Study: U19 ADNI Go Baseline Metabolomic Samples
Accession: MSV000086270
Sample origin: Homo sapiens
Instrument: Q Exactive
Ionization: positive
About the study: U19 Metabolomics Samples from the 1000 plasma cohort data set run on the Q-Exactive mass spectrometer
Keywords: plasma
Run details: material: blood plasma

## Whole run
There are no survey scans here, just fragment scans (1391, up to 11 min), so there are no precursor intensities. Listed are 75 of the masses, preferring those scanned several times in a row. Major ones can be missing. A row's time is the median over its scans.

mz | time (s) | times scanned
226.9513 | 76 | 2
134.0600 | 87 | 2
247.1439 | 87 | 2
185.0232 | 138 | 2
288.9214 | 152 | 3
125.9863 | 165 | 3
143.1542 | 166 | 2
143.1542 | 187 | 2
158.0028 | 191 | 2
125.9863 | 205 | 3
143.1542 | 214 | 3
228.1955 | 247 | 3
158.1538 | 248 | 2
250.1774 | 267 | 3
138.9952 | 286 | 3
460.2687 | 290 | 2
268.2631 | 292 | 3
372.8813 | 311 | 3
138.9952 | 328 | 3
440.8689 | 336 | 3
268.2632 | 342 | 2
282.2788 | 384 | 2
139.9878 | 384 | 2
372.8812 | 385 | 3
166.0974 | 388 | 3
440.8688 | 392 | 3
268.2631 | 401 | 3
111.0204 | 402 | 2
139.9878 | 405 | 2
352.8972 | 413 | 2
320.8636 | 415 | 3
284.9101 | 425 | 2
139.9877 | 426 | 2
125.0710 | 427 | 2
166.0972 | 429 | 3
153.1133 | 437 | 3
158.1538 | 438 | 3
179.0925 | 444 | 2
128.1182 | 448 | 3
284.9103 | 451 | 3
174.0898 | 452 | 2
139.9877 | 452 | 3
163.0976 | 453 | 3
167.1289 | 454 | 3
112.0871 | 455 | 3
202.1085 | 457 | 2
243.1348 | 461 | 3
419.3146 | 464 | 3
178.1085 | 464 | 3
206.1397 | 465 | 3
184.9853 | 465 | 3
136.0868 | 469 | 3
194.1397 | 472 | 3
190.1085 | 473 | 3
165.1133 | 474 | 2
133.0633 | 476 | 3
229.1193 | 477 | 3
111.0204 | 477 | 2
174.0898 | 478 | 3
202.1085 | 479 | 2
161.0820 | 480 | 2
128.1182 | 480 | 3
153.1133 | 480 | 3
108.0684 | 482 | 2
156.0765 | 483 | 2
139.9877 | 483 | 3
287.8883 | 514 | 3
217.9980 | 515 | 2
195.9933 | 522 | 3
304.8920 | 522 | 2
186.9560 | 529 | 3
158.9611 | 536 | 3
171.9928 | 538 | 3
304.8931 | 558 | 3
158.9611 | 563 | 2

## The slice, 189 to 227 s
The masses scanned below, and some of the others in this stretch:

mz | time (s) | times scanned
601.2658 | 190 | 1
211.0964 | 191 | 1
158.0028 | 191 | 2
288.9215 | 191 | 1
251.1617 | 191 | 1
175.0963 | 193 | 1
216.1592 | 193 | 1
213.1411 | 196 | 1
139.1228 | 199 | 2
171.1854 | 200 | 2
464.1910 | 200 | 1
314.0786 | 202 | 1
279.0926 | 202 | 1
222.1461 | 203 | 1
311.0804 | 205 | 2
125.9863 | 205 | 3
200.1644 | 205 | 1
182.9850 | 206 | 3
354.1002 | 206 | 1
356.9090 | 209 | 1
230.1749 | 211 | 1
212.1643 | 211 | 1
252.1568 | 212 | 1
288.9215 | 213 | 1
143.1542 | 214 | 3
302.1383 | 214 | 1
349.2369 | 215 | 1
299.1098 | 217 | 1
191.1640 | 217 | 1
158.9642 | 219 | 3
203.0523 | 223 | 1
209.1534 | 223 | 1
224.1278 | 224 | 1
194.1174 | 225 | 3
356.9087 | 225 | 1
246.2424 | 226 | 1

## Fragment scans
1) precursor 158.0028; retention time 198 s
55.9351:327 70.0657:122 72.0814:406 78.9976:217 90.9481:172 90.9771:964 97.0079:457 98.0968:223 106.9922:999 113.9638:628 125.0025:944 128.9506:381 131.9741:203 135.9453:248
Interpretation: Unknown.

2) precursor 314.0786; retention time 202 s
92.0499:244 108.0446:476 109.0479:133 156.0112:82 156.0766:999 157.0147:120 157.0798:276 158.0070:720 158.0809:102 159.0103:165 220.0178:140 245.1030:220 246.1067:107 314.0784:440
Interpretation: Fragments with one fitting formula: 156.0766 C6H10N3O2+, 108.0446 C6H6NO+, 92.0499 C6H6N+.

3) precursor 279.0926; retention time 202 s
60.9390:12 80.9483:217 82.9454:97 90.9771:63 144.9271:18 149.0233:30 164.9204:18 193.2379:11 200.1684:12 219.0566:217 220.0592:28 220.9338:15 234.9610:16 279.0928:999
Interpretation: The ion is C18H16OP+. This scan alone may not settle the call.

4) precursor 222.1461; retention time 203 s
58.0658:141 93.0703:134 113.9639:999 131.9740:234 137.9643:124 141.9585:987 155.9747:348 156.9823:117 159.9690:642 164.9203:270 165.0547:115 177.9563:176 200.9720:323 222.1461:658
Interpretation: The ion is C11H21NNaO2+. Another ion of the same compound would help confirm this. Much of the strong signal is not assigned to this ion.

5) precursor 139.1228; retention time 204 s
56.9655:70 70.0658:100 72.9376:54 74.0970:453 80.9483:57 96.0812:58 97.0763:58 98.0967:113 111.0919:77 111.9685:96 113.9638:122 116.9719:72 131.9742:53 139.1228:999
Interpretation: Best ion formula, uncertain: C8H15N2+. The call may need more than this one scan.

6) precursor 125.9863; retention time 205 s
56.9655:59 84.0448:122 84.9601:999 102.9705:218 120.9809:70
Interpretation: Reads as calcium adduct ion (CaC3H4NO2+).

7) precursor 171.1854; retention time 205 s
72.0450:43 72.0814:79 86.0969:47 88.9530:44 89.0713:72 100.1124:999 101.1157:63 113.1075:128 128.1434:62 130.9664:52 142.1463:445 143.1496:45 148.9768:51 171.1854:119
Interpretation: C10H23N2+; most likely C10H22N2 as [M+H]+. No structure assigned.
Chance of each structure for C10H22N2 [M+H]+: N,N,N',N'-tetraethylethene-1,2-diamine, CCN(C=CN(CC)CC)CC, p=0.17; none of these, p=0.83

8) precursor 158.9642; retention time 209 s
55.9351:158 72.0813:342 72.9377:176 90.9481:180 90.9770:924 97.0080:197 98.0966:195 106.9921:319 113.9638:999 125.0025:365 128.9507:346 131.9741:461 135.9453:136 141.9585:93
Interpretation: Reads as salt cluster ion. This scan alone may not settle the call.

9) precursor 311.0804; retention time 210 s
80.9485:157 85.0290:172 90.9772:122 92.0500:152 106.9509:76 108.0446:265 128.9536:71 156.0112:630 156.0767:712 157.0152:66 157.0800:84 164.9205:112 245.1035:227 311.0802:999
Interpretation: [M+H]+ of C12H14N4O4S, probably Sulfadimethoxine, COc1cc(NS(=O)(=O)c2ccc(N)cc2)nc(OC)n1. Class: Benzene and substituted derivatives.
Chance of each structure for C12H14N4O4S [M+H]+: Sulfadimethoxine, COc1cc(NS(=O)(=O)c2ccc(N)cc2)nc(OC)n1, p=0.75; sulphamoprine, COc1cc(OC)nc(NS(=O)(=O)c2ccc(N)cc2)n1, p=0.10; Sulfadoxine, COc1ncnc(NS(=O)(=O)c2ccc(N)cc2)c1OC, p=0.08; none of these, p=0.07

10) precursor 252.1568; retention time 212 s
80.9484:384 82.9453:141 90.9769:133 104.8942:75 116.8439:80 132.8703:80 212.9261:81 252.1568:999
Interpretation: The ion is C12H23NNaO3+. Another ion of the same compound would help confirm this.

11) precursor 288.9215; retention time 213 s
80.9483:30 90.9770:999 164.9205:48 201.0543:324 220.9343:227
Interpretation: Reads as inorganic or metal-containing ion. This scan alone may not settle the call.

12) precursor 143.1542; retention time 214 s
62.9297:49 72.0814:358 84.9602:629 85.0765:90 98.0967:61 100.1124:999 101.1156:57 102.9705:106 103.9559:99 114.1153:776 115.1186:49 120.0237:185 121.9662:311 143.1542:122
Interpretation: C8H19N2+; most likely C8H18N2 as [M+H]+. No structure assigned.

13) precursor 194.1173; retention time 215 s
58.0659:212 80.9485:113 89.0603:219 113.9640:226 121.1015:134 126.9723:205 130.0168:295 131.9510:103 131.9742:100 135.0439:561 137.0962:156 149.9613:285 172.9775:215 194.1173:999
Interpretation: The ion is C11H16NO2+. This scan alone may not settle the call.

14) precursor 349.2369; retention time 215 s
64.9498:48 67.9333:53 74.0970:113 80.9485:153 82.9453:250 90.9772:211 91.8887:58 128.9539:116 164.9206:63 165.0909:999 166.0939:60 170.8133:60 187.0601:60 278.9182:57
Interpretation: Best ion formula, uncertain: C21H33O4+.
Chance of each structure for C21H32O4 [M+H]+: 7'-Carboxy-alpha-chromanol, Cc1c(C)c2c(c(C)c1O)CCC(C)(CCCC(C)CCC(=O)O)O2, p=0.13; none of these, p=0.87

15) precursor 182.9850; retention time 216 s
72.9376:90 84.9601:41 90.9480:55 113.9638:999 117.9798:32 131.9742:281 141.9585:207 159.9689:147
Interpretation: Reads as inorganic or metal-containing ion.

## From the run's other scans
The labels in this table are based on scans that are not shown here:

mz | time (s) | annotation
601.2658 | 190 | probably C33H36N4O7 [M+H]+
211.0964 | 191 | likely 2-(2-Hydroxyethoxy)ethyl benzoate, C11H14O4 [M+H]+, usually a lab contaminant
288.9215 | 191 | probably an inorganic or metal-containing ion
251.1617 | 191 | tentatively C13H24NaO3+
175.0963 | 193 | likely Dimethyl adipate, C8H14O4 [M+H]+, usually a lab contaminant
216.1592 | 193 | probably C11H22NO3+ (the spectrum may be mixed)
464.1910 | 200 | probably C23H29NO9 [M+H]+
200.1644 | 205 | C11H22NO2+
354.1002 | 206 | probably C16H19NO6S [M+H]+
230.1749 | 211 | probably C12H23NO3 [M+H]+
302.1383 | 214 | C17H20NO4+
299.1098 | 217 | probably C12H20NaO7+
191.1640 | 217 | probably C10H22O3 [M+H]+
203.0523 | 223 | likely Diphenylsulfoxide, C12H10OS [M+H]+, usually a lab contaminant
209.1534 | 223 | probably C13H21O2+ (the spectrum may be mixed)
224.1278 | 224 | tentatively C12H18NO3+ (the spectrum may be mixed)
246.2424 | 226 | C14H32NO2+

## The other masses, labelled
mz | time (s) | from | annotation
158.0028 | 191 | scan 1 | unknown
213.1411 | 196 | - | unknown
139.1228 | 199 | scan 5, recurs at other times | tentatively C8H15N2+ (perhaps background, or a peak's tail)
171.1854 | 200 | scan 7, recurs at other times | probably C10H22N2 [M+H]+ (perhaps background, or a peak's tail)
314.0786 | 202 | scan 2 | unknown
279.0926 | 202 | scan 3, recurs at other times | probably C18H16OP+ (perhaps background, or a peak's tail)
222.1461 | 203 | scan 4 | probably C11H21NNaO2+ (the spectrum may be mixed)
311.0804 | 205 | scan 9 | likely Sulfadimethoxine, C12H14N4O4S [M+H]+, often an added standard
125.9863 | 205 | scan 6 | probably a calcium adduct ion
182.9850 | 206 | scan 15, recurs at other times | probably an inorganic or metal-containing ion (perhaps background, or a peak's tail)
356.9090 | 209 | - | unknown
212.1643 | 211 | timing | probably [M+H-H2O]+ of the molecule that gives 230.1749 (C12H23NO3)
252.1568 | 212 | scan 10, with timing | probably [M+Na]+ of the molecule that gives 230.1749 (C12H23NO3)
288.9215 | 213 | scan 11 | probably an inorganic or metal-containing ion
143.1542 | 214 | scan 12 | probably C8H18N2 [M+H]+
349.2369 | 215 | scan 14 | tentatively C21H33O4+
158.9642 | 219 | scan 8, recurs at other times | probably a salt cluster ion (perhaps background, or a peak's tail)
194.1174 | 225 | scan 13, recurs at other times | probably C11H16NO2+ (perhaps background, or a peak's tail)
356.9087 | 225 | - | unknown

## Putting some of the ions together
- At 211 s, 3 masses probably come from one molecule, C12H23NO3: 230.1749 [M+H]+, 252.1568 [M+Na]+ and 212.1643 [M+H-H2O]+.